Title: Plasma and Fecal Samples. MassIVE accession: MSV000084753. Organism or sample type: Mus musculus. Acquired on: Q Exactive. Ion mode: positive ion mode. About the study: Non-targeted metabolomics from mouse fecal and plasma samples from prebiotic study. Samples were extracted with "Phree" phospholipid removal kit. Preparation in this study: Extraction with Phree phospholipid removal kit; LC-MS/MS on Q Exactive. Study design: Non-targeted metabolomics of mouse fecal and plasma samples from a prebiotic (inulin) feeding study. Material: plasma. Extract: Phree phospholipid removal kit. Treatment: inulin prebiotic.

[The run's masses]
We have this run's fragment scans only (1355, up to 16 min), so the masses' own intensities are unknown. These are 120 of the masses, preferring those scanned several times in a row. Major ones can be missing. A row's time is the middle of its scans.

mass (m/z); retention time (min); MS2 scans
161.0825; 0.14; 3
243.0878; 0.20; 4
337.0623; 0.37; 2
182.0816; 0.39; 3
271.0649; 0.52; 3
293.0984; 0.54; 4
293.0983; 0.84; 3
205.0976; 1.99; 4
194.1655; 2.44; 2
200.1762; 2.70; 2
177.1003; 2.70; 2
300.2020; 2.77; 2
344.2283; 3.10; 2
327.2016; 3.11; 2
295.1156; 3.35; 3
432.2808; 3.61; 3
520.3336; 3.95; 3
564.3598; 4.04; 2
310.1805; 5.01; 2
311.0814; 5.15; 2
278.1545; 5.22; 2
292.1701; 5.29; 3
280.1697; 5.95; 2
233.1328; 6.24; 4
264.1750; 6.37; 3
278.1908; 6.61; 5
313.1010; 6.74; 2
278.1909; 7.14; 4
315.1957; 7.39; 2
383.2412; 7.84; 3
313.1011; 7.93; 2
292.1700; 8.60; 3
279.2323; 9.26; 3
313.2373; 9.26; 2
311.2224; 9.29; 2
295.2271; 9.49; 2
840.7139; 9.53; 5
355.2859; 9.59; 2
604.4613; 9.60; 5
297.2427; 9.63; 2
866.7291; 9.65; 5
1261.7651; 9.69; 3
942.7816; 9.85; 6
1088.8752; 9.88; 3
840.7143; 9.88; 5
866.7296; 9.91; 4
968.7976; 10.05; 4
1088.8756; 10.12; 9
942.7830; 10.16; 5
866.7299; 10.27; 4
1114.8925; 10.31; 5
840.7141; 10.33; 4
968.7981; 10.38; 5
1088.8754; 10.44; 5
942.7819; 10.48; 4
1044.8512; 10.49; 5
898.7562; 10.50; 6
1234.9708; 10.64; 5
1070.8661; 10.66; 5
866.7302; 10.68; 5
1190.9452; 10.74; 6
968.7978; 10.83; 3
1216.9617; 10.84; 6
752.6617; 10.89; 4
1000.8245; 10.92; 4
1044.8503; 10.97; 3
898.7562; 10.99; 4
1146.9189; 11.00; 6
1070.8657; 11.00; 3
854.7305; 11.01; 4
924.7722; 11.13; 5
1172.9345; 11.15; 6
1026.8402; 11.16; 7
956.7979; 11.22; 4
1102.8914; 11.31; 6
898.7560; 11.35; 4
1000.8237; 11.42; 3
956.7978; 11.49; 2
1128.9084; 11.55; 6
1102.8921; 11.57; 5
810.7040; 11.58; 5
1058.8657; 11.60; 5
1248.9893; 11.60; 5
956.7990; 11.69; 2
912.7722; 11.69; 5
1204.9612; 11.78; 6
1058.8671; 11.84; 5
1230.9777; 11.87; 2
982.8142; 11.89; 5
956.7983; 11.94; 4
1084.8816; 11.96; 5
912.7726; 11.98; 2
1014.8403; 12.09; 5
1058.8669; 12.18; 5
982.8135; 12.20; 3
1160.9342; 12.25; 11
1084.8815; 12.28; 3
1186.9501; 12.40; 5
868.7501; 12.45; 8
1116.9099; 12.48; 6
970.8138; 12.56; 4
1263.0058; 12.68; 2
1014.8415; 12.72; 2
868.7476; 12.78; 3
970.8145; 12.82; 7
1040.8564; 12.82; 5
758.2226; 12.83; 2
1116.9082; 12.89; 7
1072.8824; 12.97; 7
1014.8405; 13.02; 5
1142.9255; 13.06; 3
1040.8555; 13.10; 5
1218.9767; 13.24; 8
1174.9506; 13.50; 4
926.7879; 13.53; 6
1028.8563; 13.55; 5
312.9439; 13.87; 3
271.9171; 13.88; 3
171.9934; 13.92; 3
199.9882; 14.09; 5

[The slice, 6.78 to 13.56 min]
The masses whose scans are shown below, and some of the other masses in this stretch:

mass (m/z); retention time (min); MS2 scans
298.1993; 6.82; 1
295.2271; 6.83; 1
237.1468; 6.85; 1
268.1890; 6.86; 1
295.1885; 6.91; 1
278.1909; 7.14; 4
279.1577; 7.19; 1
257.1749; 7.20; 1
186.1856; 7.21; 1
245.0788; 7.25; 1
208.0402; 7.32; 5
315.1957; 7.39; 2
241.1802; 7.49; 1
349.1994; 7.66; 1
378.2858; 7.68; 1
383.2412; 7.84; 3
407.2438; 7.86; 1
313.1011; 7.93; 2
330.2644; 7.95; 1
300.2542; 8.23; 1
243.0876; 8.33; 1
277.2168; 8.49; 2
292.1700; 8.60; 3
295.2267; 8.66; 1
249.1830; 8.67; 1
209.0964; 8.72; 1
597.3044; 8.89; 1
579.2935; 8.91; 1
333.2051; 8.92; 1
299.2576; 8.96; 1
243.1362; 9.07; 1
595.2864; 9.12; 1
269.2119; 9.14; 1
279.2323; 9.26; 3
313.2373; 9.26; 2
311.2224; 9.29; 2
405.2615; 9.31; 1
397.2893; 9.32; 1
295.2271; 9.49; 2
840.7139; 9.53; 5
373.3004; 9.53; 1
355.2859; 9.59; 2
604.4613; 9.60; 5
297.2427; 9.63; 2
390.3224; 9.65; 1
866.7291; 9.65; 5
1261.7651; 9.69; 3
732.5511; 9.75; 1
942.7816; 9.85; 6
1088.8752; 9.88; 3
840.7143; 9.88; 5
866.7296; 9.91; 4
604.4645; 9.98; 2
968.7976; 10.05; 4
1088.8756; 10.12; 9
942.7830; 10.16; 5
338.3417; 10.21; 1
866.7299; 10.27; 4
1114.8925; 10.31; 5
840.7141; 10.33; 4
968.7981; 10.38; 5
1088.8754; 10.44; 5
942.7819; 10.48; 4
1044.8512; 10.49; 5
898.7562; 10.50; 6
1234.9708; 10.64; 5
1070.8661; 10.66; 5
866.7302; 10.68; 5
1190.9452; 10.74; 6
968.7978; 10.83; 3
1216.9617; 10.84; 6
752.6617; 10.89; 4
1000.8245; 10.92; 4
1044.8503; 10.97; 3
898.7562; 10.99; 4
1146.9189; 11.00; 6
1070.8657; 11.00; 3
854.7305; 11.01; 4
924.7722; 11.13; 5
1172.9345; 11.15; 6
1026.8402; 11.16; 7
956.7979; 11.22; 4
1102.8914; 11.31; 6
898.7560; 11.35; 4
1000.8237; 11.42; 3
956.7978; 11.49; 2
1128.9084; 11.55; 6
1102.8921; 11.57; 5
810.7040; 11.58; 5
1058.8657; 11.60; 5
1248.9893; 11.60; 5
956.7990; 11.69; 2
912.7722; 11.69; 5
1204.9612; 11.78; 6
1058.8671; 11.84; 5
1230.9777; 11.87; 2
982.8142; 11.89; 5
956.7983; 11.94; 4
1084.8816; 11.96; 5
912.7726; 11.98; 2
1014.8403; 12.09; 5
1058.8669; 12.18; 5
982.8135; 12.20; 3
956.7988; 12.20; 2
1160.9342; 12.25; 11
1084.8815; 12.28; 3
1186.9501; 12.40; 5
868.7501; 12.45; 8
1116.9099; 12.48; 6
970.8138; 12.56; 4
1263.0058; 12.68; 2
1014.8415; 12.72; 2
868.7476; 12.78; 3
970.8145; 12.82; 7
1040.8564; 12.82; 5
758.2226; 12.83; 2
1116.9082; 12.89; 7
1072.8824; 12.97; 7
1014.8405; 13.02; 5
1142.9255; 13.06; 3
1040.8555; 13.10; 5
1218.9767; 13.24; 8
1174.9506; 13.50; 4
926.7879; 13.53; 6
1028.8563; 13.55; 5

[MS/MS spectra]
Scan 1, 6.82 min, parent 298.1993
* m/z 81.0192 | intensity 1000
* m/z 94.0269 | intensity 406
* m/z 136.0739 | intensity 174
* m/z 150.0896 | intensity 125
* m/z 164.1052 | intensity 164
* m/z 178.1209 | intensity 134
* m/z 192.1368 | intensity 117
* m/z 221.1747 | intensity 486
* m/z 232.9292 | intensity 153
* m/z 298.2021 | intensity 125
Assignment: Tentative formulas, best first: C14H29NNaO4+, score 0.23. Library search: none.

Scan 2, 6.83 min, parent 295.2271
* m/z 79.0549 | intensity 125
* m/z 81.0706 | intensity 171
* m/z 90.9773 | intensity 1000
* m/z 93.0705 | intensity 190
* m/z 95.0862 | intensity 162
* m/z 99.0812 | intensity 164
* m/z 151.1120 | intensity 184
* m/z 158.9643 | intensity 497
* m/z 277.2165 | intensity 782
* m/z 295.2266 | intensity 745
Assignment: Ion C18H31O3+, likely [M+H]+ of C18H30O3; structure open.
Peak formulas, by exact mass: m/z 79.0549 C6H7+; m/z 81.0706 C6H9+; m/z 93.0705 C7H9+; m/z 95.0862 C7H11+; m/z 99.0812 C6H11O+; m/z 151.1120 C10H15O+; m/z 277.2165 C18H29O2+ loss of H2O; m/z 295.2266 C18H31O3+ (precursor)

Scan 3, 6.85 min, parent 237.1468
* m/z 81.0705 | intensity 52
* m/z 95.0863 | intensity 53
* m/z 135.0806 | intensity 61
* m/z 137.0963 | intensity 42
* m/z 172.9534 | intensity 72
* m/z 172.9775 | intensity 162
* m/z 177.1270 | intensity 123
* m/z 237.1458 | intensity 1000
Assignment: Ion formula C12H22NaO3+; adduct and structure open. Another ion of the same compound would help confirm this.

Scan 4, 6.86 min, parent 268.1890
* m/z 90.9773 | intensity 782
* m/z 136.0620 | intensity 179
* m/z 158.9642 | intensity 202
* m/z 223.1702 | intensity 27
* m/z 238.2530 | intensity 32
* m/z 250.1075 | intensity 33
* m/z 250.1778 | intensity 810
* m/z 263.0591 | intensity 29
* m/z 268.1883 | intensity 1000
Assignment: Neutral losses: H2O to 250.1778. Low-mass fragments fit 136.0620 C5H6N5+. Often a marker: 136.0620 (protonated adenine); isomers are possible. No formula scored well. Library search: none.

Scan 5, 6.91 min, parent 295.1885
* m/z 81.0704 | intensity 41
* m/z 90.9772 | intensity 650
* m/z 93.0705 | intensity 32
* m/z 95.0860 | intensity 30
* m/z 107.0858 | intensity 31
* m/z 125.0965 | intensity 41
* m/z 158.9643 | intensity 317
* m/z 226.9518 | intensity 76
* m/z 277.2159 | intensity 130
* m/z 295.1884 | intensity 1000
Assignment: Ion formula probably C15H28NaO4+.

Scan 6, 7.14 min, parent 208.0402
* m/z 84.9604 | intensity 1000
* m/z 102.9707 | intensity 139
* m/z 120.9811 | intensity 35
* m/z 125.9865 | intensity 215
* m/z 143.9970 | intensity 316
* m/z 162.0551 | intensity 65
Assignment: Likely calcium adduct ion: CaC7H10N3O2+.

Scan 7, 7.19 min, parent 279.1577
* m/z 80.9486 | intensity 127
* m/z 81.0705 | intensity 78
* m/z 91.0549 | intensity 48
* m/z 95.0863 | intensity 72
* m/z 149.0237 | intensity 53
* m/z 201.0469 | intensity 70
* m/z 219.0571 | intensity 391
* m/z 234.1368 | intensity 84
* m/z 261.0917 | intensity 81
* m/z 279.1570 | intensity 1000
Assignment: Ion formula C14H24NaO4+; adduct and structure open. Another ion of the same compound would help confirm this.

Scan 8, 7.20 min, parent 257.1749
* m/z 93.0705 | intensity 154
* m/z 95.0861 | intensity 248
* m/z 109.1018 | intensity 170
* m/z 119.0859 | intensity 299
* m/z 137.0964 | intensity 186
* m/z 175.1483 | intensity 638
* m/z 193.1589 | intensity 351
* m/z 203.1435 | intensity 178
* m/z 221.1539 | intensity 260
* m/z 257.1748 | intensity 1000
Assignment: A weak lead: FA 14:2;O2, C14H24O4, [M+H]+.
Peak formulas, by exact mass: m/z 93.0705 C7H9+; m/z 95.0861 C7H11+; m/z 109.1018 C8H13+; m/z 119.0859 C9H11+; m/z 137.0964 C9H13O+; m/z 175.1483 C13H19+; m/z 193.1589 C13H21O+ loss of CH2O2 + H2O; m/z 203.1435 C14H19O+ loss of 3 H2O; m/z 221.1539 C14H21O2+ loss of 2 H2O; m/z 257.1748 C14H25O4+ (precursor)

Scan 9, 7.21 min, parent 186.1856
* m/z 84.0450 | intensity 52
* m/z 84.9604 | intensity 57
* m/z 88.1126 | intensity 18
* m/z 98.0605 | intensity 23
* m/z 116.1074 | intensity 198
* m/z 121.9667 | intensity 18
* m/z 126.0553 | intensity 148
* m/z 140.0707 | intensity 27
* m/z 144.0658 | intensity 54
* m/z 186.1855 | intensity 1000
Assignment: Ion formula probably C11H24NO+.

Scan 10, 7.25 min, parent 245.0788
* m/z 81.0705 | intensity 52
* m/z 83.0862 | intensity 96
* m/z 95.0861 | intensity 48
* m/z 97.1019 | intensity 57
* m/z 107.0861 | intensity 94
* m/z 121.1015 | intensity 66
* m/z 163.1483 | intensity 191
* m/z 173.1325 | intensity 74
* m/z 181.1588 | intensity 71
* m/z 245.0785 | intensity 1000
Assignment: Low-mass fragments fit 121.1015 C9H13+, 107.0861 C8H11+, 95.0861 C7H11+, 83.0862 C6H11+, 81.0705 C6H9+. No formula scored well. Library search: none.

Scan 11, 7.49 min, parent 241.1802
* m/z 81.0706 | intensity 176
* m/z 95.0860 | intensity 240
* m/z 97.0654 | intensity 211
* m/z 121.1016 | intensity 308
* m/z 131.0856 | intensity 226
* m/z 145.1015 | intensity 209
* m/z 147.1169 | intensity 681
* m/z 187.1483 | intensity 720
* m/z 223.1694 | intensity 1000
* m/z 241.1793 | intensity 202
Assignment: A weak lead: FA 14:2;O, C14H24O3, [M+H]+.
Peak formulas, by exact mass: m/z 81.0706 C6H9+; m/z 95.0860 C7H11+; m/z 97.0654 C6H9O+; m/z 121.1016 C9H13+; m/z 131.0856 C10H11+; m/z 145.1015 C11H13+; m/z 147.1169 C11H15+; m/z 187.1483 C14H19+ loss of 3 H2O; m/z 223.1694 C14H23O2+ loss of H2O; m/z 241.1793 C14H25O3+ (precursor)

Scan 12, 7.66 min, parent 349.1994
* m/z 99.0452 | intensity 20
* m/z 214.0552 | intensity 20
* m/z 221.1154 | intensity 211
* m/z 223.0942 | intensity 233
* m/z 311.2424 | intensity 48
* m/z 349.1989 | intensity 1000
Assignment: Ion formula probably C18H30NaO5+.
Peak formulas, by exact mass: m/z 99.0452 C5H7O2+; m/z 221.1154 C11H18NaO3+; m/z 223.0942 C10H16NaO4+; m/z 349.1989 C18H30NaO5+ (precursor)

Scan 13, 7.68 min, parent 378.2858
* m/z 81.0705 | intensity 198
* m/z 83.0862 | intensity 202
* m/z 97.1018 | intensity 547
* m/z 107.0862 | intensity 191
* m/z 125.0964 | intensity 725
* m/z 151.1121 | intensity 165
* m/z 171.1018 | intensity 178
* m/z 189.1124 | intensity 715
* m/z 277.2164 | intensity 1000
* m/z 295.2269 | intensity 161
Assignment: Ion C19H40NO6+, likely [M+NH4]+ of C19H36O6; structure open.
Peak formulas, by exact mass: m/z 81.0705 C6H9+; m/z 83.0862 C6H11+; m/z 97.1018 C7H13+; m/z 107.0862 C8H11+; m/z 125.0964 C8H13O+; m/z 151.1121 C10H15O+; m/z 171.1018 C9H15O3+; m/z 189.1124 C9H17O4+; m/z 277.2164 C18H29O2+; m/z 295.2269 C18H31O3+

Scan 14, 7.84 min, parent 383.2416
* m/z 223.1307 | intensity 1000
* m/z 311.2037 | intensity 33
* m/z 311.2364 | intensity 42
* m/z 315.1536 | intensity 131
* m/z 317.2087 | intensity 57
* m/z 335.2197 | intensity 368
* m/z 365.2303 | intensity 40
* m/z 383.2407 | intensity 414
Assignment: Ion formula probably C19H36NaO6+. This scan alone may not settle the call.
Peak formulas, by exact mass: m/z 223.1307 C11H20NaO3+; m/z 335.2197 C18H32NaO4+ loss of CH4O2; m/z 365.2303 C19H34NaO5+ loss of H2O; m/z 383.2407 C19H36NaO6+ (precursor)

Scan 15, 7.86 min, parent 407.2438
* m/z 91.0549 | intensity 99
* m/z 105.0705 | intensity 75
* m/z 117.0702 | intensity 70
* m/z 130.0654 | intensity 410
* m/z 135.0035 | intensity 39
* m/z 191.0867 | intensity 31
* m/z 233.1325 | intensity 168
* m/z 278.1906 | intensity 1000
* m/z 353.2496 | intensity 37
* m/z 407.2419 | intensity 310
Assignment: Low-mass fragments fit 130.0654 C9H8N+, 117.0702 C9H9+, 105.0705 C8H9+, 91.0549 C7H7+. Often a marker: 130.0654 (indole methylene); isomers are possible. No formula scored well. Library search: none.

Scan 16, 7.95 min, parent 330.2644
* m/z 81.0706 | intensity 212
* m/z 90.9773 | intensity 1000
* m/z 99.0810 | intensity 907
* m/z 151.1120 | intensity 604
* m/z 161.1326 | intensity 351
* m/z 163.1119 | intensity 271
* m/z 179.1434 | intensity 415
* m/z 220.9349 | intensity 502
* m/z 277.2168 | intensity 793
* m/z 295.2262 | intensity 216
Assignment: Ion C18H36NO4+, likely [M+NH4]+ of C18H32O4; structure open.
Peak formulas, by exact mass: m/z 81.0706 C6H9+; m/z 99.0810 C6H11O+; m/z 151.1120 C10H15O+; m/z 161.1326 C12H17+; m/z 163.1119 C11H15O+; m/z 179.1434 C12H19O+; m/z 277.2168 C18H29O2+ loss of 2 H2O + NH3

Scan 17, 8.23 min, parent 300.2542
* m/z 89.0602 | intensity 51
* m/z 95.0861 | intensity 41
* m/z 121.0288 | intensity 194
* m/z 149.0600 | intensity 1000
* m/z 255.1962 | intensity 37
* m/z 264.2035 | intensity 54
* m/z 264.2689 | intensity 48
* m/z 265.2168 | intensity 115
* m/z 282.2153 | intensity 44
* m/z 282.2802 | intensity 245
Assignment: Ion formula probably C17H34NO3+.

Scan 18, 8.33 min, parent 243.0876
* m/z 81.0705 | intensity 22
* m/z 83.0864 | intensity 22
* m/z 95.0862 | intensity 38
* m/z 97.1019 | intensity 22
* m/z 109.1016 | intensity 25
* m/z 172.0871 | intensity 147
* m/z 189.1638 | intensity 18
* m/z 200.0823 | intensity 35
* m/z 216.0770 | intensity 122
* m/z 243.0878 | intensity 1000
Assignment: [M+H]+ of C12H10N4O2; best candidate, uncertain: lumichrome, Cc1cc2nc3[nH]c(=O)[nH]c(=O)c3nc2cc1C. Class: Pteridines and derivatives.
Peak formulas, by exact mass: m/z 172.0871 C10H10N3+ loss of C2HNO2; m/z 200.0823 C11H10N3O+ loss of HNCO; m/z 216.0770 C11H10N3O2+ loss of HCN; m/z 243.0878 C12H11N4O2+ (precursor)
Possible structures for C12H10N4O2 [M+H]+ (probability): 0.63 lumichrome, Cc1cc2nc3[nH]c(=O)[nH]c(=O)c3nc2cc1C; 0.12 8,9-dimethyl-1H-pyrimido[5,4-c]cinnoline-2,4-dione, Cc1cc2nnc3c(=O)[nH]c(=O)[nH]c3c2cc1C; 0.05 1,8-dimethylbenzo[g]pteridine-2,4-dione, Cc1ccc2nc3c(=O)[nH]c(=O)n(C)c3nc2c1; 0.20 not listed

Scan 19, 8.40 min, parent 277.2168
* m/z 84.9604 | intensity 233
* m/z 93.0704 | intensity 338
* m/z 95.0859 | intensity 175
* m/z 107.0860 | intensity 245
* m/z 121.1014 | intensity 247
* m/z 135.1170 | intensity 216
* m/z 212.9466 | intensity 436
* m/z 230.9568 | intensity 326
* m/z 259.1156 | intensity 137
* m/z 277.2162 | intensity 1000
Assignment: Ion formula C18H29O2+; adduct and structure open.
Peak formulas, by exact mass: m/z 93.0704 C7H9+; m/z 95.0859 C7H11+; m/z 107.0860 C8H11+; m/z 121.1014 C9H13+; m/z 135.1170 C10H15+; m/z 277.2162 C18H29O2+ (precursor)

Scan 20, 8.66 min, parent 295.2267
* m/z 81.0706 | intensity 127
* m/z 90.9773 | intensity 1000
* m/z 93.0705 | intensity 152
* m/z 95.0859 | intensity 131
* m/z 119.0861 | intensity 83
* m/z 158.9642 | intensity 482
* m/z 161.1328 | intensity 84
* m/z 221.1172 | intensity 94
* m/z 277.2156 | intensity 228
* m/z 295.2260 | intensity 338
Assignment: Ion C18H31O3+, likely [M+H]+ of C18H30O3; structure open.

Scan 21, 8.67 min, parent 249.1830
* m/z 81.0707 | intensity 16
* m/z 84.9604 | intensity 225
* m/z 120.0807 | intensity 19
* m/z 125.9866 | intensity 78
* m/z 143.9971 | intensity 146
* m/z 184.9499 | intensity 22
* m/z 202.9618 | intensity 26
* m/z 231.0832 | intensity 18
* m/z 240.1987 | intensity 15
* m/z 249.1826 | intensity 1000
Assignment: Low-mass fragments fit 81.0707 C6H9+. No formula scored well. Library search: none.

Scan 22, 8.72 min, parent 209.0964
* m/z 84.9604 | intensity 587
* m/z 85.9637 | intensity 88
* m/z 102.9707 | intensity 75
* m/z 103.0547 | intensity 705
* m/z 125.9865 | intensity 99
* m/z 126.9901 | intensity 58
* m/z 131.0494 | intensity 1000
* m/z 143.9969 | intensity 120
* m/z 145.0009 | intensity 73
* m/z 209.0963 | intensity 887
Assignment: [M+H]+ of C15H12O; best candidate, uncertain: Chalcone, O=C(C=Cc1ccccc1)c1ccccc1.
Peak formulas, by exact mass: m/z 103.0547 C8H7+; m/z 131.0494 C9H7O+ loss of C6H6; m/z 209.0963 C15H13O+ (precursor)
Possible structures for C15H12O [M+H]+ (probability): 0.59 Chalcone, O=C(C=Cc1ccccc1)c1ccccc1; 0.05 3,3-diphenylprop-1-en-1-one, O=C=CC(c1ccccc1)c1ccccc1; 0.36 not listed

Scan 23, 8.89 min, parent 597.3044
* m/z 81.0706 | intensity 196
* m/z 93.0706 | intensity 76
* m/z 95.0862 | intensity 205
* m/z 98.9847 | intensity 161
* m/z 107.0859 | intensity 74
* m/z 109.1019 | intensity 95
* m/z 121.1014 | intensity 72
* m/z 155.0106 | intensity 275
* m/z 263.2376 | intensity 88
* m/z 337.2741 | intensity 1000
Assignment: A weak lead: LPI 18:2, C27H49O12P, [M+H]+.
Peak formulas, by exact mass: m/z 81.0706 C6H9+; m/z 93.0706 C7H9+; m/z 95.0862 C7H11+; m/z 98.9847 H4O4P+; m/z 107.0859 C8H11+; m/z 109.1019 C8H13+; m/z 121.1014 C9H13+; m/z 155.0106 C3H8O5P+; m/z 263.2376 C18H31O+; m/z 337.2741 C21H37O3+

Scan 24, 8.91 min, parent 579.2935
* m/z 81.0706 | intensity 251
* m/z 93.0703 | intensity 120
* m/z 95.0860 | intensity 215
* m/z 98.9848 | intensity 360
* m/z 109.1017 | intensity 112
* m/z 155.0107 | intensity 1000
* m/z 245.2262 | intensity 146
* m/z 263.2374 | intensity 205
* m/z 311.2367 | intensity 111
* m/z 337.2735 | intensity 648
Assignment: Comes out with scan 23, and together they fit one molecule, C27H49O12P, as [M+H]+ there and [M+H-H2O]+ here. That would make the ion C27H48O11P+.
Peak formulas, by exact mass: m/z 81.0706 C6H9+; m/z 93.0703 C7H9+; m/z 95.0860 C7H11+; m/z 98.9848 H4O4P+; m/z 109.1017 C8H13+; m/z 155.0107 C3H8O5P+; m/z 245.2262 C18H29+; m/z 263.2374 C18H31O+; m/z 311.2367 C15H36O4P+

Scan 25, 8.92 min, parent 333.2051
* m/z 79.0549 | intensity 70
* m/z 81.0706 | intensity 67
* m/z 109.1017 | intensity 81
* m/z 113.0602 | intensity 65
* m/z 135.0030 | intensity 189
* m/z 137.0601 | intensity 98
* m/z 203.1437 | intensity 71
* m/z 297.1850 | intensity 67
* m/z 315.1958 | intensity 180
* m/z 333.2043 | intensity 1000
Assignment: Neutral losses: H2O to 315.1958, 2 H2O to 297.1850. Low-mass fragments fit 113.0602 C6H9O2+, 109.1017 C8H13+, 81.0706 C6H9+, 79.0549 C6H7+. No formula scored well. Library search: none.

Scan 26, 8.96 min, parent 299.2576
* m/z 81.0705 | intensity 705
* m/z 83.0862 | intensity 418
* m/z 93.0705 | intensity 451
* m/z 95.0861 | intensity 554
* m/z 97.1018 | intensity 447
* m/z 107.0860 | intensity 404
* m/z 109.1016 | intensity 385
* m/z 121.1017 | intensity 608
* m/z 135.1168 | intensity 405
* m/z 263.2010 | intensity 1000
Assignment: Ion formula C18H35O3+; adduct and structure open.
Peak formulas, by exact mass: m/z 81.0705 C6H9+; m/z 83.0862 C6H11+; m/z 93.0705 C7H9+; m/z 95.0861 C7H11+; m/z 97.1018 C7H13+; m/z 107.0860 C8H11+; m/z 109.1016 C8H13+; m/z 121.1017 C9H13+; m/z 135.1168 C10H15+

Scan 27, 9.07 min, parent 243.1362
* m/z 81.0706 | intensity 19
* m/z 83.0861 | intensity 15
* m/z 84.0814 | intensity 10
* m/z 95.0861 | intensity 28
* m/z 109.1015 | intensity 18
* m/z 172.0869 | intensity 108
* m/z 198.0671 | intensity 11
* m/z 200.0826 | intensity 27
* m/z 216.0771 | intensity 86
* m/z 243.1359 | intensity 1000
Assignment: Ion C14H20NaO2+, likely [M+Na]+ of C14H20O2; structure open. Another ion of the same compound would help confirm this.
Peak formulas, by exact mass: m/z 81.0706 C6H9+; m/z 83.0861 C6H11+; m/z 95.0861 C7H11+; m/z 109.1015 C8H13+; m/z 172.0869 C10H13NaO+•; m/z 243.1359 C14H20NaO2+ (precursor)

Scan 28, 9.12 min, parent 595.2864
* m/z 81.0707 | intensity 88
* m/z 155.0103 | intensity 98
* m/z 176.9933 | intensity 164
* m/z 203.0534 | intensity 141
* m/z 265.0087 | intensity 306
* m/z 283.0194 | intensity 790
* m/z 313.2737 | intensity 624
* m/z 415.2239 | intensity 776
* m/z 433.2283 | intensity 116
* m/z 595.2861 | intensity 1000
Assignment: Probably LPI 16:0, C25H49O12P, as [M+Na]+.
Peak formulas, by exact mass: m/z 81.0707 C6H9+; m/z 176.9933 C3H7NaO5P+; m/z 203.0534 C6H12NaO6+; m/z 265.0087 C6H11NaO8P+; m/z 283.0194 C6H13NaO9P+; m/z 313.2737 C19H37O3+; m/z 415.2239 C19H37NaO6P+; m/z 595.2861 C25H49NaO12P+ (precursor)

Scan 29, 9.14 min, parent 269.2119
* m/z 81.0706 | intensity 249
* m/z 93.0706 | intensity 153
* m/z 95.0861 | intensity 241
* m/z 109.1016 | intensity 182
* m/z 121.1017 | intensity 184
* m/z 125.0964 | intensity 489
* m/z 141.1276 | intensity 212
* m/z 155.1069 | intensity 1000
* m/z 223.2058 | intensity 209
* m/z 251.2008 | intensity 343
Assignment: A weak lead: FA 16:2;O, C16H28O3, [M+H]+.
Peak formulas, by exact mass: m/z 81.0706 C6H9+; m/z 93.0706 C7H9+; m/z 95.0861 C7H11+; m/z 109.1016 C8H13+; m/z 121.1017 C9H13+; m/z 125.0964 C8H13O+; m/z 141.1276 C9H17O+; m/z 155.1069 C9H15O2+; m/z 223.2058 C15H27O+ loss of CH2O2; m/z 251.2008 C16H27O2+ loss of H2O

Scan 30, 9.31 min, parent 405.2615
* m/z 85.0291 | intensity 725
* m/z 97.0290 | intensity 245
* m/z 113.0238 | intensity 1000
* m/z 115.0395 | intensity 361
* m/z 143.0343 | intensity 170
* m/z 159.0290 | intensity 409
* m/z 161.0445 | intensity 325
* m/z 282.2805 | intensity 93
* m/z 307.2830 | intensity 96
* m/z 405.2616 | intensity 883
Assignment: Low-mass fragments fit 143.0343 C6H7O4+, 115.0395 C5H7O3+, 113.0238 C5H5O3+, 97.0290 C5H5O2+, 85.0291 C4H5O2+. Tentative formulas, best first: C22H38NaO5+, score 0.13. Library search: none.

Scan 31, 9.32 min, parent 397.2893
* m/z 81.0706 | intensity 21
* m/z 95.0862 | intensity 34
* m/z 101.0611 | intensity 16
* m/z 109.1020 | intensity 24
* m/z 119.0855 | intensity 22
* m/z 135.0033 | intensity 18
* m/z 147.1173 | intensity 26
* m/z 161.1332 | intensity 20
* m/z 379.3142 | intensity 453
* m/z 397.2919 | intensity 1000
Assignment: Low-mass fragments fit 147.1173 C11H15+, 109.1020 C8H13+, 95.0862 C7H11+. No formula scored well. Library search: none.

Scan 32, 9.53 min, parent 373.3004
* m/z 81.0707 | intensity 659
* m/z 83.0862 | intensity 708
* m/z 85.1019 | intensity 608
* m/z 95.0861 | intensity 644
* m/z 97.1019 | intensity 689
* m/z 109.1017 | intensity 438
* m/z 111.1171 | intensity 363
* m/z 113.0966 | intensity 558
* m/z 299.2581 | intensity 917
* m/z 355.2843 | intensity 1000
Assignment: Low-mass fragments fit 113.0966 C7H13O+, 111.1171 C8H15+, 109.1017 C8H13+, 97.1019 C7H13+, 95.0861 C7H11+, 85.1019 C6H13+, 83.0862 C6H11+, 81.0707 C6H9+. No formula scored well. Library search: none.

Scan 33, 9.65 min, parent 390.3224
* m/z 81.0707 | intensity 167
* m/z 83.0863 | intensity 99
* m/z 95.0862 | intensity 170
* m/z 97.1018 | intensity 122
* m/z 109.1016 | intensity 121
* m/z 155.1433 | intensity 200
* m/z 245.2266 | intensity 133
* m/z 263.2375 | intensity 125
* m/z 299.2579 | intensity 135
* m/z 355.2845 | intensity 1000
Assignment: Probably MG 18:1;O, C21H40O5, as [M+NH4]+.
Peak formulas, by exact mass: m/z 81.0707 C6H9+; m/z 83.0863 C6H11+; m/z 95.0862 C7H11+; m/z 97.1018 C7H13+; m/z 109.1016 C8H13+; m/z 155.1433 C10H19O+; m/z 245.2266 C18H29+; m/z 263.2375 C18H31O+; m/z 355.2845 C21H39O4+ loss of H2O + NH3

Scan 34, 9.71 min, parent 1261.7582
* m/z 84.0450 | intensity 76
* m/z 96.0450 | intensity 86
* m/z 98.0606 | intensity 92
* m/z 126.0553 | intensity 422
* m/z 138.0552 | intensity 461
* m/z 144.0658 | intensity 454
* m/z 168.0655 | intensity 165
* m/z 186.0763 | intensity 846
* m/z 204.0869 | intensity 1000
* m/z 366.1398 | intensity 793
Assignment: Low-mass fragments fit 144.0658 C6H10NO3+, 138.0552 C7H8NO2+, 126.0553 C6H8NO2+, 98.0606 C5H8NO+, 96.0450 C5H6NO+, 84.0450 C4H6NO+. No formula scored well. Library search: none.

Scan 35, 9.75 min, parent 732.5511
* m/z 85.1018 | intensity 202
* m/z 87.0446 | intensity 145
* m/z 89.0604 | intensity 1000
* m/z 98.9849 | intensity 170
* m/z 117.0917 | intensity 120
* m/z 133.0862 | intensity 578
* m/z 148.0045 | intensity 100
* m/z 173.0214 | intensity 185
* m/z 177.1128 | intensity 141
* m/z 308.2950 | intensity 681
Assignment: Ion formula probably C36H78NO13+. This scan alone may not settle the call.
Peak formulas, by exact mass: m/z 85.1018 C6H13+; m/z 87.0446 C4H7O2+; m/z 89.0604 C4H9O2+; m/z 117.0917 C6H13O2+; m/z 133.0862 C6H13O3+; m/z 177.1128 C8H17O4+; m/z 308.2950 C20H38NO+

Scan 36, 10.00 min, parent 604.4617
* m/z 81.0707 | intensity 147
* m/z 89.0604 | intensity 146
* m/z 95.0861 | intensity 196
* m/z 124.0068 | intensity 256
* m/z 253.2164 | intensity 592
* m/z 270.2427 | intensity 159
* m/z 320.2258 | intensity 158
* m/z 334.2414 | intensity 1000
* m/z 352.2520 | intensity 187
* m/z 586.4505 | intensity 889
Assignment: Ion C33H66NO6S+, likely [M+H]+ of C33H65NO6S; structure open.
Peak formulas, by exact mass: m/z 81.0707 C6H9+; m/z 95.0861 C7H11+; m/z 124.0068 C2H6NO3S+; m/z 253.2164 C16H29O2+; m/z 270.2427 C16H32NO2+; m/z 320.2258 C16H34NO3S+; m/z 334.2414 C17H36NO3S+; m/z 352.2520 C17H38NO4S+; m/z 586.4505 C33H64NO5S+ loss of H2O

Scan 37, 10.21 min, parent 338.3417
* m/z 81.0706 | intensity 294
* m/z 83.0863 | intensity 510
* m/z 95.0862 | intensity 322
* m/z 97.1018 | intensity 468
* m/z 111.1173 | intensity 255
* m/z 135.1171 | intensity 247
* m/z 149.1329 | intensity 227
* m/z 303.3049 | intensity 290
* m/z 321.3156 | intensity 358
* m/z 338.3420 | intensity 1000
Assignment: Ion C22H44NO+, likely [M+H]+ of C22H43NO; structure open.
Peak formulas, by exact mass: m/z 81.0706 C6H9+; m/z 83.0863 C6H11+; m/z 95.0862 C7H11+; m/z 97.1018 C7H13+; m/z 111.1173 C8H15+; m/z 135.1171 C10H15+; m/z 149.1329 C11H17+; m/z 303.3049 C22H39+ loss of H2O + NH3; m/z 321.3156 C22H41O+ loss of NH3; m/z 338.3420 C22H44NO+ (precursor)

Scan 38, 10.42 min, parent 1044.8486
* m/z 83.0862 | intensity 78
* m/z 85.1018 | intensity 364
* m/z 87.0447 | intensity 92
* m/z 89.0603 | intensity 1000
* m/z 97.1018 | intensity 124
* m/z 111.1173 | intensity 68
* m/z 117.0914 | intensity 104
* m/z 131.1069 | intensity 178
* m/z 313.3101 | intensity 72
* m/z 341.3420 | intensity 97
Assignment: Ion formula probably C56H118NO15+.
Peak formulas, by exact mass: m/z 83.0862 C6H11+; m/z 85.1018 C6H13+; m/z 87.0447 C4H7O2+; m/z 97.1018 C7H13+; m/z 111.1173 C8H15+; m/z 117.0914 C6H13O2+; m/z 131.1069 C7H15O2+; m/z 313.3101 C20H41O2+; m/z 341.3420 C22H45O2+

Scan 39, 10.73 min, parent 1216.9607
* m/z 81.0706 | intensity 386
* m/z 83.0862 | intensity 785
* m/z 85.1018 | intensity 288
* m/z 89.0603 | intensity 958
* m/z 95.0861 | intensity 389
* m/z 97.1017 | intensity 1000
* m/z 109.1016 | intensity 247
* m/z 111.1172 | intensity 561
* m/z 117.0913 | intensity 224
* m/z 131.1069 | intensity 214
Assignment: Low-mass fragments fit 131.1069 C7H15O2+, 117.0913 C6H13O2+, 111.1172 C8H15+, 109.1016 C8H13+, 97.1017 C7H13+, 95.0861 C7H11+, 89.0603 C4H9O2+, 85.1018 C6H13+, 83.0862 C6H11+, 81.0706 C6H9+. Often a marker: 89.0603 (polyethylene glycol unit); isomers are possible. No formula scored well. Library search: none.

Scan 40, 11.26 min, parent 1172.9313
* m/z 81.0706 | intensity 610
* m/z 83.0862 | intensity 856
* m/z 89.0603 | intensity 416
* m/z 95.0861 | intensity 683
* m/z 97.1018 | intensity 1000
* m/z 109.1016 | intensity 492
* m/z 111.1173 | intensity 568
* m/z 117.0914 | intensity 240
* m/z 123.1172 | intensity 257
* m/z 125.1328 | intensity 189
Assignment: Low-mass fragments fit 125.1328 C9H17+, 123.1172 C9H15+, 117.0914 C6H13O2+, 111.1173 C8H15+, 109.1016 C8H13+, 97.1018 C7H13+, 95.0861 C7H11+, 89.0603 C4H9O2+, 83.0862 C6H11+, 81.0706 C6H9+. Often a marker: 89.0603 (polyethylene glycol unit); isomers are possible. No formula scored well. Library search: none.

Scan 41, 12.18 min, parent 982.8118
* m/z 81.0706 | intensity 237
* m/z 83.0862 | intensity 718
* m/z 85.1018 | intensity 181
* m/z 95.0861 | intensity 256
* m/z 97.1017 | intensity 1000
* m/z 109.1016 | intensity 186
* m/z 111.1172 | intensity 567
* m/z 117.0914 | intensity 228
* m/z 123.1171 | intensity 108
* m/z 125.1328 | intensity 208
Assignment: Low-mass fragments fit 125.1328 C9H17+, 123.1171 C9H15+, 117.0914 C6H13O2+, 111.1172 C8H15+, 109.1016 C8H13+, 97.1017 C7H13+, 95.0861 C7H11+, 85.1018 C6H13+, 83.0862 C6H11+, 81.0706 C6H9+. No formula scored well. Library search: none.

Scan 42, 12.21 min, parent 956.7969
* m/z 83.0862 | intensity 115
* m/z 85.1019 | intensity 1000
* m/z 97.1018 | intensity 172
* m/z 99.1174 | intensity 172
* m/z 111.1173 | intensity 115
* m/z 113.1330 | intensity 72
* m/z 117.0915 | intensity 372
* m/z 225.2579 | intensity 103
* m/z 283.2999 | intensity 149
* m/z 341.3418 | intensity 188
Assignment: Ion C52H110NO13+, likely [M+NH4]+ of C52H106O13; structure open.
Peak formulas, by exact mass: m/z 83.0862 C6H11+; m/z 85.1019 C6H13+; m/z 97.1018 C7H13+; m/z 99.1174 C7H15+; m/z 111.1173 C8H15+; m/z 113.1330 C8H17+; m/z 117.0915 C6H13O2+; m/z 225.2579 C16H33+; m/z 283.2999 C19H39O+; m/z 341.3418 C22H45O2+
Possible structures for C52H106O13 [M+NH4]+ (probability): 0.18 CCCCCCCCCCCCCCCCOCC(C)OCC(C)OCC(C)OCC(C)OCC(C)OCC(C)OCC(C)OCC(C)OCC(C)OCC(C)OCC(C)OCC(C)O (in silico); 0.82 not listed

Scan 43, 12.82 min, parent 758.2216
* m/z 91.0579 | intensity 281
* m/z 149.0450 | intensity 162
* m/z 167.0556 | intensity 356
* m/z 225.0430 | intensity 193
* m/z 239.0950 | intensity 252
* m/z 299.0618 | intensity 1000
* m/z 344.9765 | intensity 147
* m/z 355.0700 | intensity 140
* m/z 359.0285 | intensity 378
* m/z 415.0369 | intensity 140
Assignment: Low-mass fragments fit 149.0450 C5H9O5+. No formula scored well. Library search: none.

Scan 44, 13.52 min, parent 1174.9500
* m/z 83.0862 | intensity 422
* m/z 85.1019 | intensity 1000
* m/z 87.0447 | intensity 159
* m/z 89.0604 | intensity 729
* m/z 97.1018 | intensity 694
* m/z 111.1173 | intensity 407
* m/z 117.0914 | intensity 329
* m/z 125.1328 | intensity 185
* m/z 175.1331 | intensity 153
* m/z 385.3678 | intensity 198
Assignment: Low-mass fragments fit 125.1328 C9H17+, 117.0914 C6H13O2+, 111.1173 C8H15+, 97.1018 C7H13+, 89.0604 C4H9O2+, 87.0447 C4H7O2+, 85.1019 C6H13+, 83.0862 C6H11+. Often a marker: 89.0604 (polyethylene glycol unit); isomers are possible. No formula scored well. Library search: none.

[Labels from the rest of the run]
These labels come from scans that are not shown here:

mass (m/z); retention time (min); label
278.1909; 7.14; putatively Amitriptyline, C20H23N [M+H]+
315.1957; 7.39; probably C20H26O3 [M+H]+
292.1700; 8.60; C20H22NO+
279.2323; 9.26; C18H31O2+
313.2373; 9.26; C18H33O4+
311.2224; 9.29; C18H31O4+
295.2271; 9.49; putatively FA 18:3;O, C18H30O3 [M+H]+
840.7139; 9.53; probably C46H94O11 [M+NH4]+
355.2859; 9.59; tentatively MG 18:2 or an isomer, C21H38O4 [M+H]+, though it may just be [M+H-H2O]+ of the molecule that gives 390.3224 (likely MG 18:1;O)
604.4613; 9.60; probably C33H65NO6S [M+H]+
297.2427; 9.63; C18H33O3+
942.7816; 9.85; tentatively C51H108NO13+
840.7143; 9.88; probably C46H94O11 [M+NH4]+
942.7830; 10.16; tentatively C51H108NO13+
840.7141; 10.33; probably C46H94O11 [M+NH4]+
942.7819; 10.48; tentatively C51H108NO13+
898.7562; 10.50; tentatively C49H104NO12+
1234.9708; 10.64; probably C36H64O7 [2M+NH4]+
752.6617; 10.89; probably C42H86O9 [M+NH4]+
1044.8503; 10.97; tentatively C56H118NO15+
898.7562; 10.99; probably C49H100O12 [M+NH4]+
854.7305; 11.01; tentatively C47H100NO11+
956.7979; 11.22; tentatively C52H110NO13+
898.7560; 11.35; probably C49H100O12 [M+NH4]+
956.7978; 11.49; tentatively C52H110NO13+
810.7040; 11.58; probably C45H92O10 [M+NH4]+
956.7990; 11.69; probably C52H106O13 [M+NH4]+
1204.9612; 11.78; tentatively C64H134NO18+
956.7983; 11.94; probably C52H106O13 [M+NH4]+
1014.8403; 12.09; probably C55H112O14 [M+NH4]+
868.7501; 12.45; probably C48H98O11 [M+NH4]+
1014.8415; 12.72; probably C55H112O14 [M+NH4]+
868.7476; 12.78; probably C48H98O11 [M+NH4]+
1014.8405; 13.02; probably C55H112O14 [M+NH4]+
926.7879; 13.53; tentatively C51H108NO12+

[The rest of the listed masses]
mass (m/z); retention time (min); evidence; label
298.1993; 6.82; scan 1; unknown
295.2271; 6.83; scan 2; probably C18H30O3 [M+H]+
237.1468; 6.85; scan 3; probably C12H22NaO3+
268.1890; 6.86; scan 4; unknown
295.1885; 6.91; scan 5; tentatively C15H28NaO4+
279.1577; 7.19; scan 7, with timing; probably [M+Na]+ of the molecule that gives 257.1749 (tentatively FA 14:2;O2)
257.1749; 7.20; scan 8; tentatively FA 14:2;O2, C14H24O4 [M+H]+
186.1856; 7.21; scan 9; tentatively C11H24NO+
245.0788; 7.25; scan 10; unknown
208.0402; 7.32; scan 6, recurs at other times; probably a calcium adduct ion (perhaps background, or a peak's tail)
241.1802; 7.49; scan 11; tentatively FA 14:2;O, C14H24O3 [M+H]+
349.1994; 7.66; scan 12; tentatively C18H30NaO5+
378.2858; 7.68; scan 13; probably C19H36O6 [M+NH4]+
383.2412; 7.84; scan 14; tentatively C19H36NaO6+
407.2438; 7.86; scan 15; unknown
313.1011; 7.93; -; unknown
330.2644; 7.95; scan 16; probably C18H32O4 [M+NH4]+
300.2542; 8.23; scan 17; tentatively C17H34NO3+
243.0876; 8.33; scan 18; tentatively lumichrome, C12H10N4O2 [M+H]+
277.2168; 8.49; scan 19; C18H29O2+
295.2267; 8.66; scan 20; probably C18H30O3 [M+H]+
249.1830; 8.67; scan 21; unknown
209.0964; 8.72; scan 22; tentatively Chalcone, C15H12O [M+H]+
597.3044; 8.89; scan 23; tentatively LPI 18:2, C27H49O12P [M+H]+
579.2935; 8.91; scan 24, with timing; probably [M+H-H2O]+ of the molecule that gives 597.3044 (tentatively LPI 18:2)
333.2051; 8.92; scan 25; unknown
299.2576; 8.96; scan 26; C18H35O3+
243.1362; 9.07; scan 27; probably C14H20O2 [M+Na]+
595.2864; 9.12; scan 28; likely LPI 16:0, C25H49O12P [M+Na]+
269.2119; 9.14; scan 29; tentatively FA 16:2;O, C16H28O3 [M+H]+
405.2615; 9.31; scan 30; unknown
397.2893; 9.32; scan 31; unknown
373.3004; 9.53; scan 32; unknown
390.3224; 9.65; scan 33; likely MG 18:1;O, C21H40O5 [M+NH4]+
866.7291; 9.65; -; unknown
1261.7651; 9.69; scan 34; unknown
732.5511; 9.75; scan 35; tentatively C36H78NO13+
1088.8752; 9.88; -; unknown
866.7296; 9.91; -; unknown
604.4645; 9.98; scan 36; probably C33H65NO6S [M+H]+
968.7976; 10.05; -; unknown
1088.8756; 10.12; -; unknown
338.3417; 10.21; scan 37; probably C22H43NO [M+H]+
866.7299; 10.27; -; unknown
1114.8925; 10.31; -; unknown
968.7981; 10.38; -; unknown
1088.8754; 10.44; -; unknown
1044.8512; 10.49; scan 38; tentatively C56H118NO15+
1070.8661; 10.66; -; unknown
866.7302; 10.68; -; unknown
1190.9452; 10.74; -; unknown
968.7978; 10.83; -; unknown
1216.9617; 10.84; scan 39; unknown
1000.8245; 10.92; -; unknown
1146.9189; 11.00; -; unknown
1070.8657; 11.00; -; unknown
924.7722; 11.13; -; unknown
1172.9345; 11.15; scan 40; unknown
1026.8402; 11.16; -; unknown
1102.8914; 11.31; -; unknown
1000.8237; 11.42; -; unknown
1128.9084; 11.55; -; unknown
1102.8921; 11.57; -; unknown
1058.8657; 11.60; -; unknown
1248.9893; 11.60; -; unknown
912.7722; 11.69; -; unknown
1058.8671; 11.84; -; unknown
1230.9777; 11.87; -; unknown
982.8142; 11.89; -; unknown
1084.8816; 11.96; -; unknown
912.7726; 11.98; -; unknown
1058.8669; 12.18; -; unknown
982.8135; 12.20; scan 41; unknown
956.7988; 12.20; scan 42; probably C52H106O13 [M+NH4]+
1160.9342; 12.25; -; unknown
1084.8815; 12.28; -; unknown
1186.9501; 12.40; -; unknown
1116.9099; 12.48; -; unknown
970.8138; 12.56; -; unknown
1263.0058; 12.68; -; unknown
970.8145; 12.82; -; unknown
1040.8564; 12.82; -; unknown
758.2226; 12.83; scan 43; unknown
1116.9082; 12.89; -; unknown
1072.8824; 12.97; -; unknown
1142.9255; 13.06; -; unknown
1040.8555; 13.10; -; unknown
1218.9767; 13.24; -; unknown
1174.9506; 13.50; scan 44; unknown
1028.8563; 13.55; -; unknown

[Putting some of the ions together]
- At 7.20 min, 2 masses probably come from one molecule, tentatively FA 14:2;O2 (C14H24O4): 257.1749 [M+H]+ and 279.1577 [M+Na]+.
- At 8.89 min, 2 masses probably come from one molecule, tentatively LPI 18:2 (C27H49O12P): 597.3044 [M+H]+ and 579.2935 [M+H-H2O]+.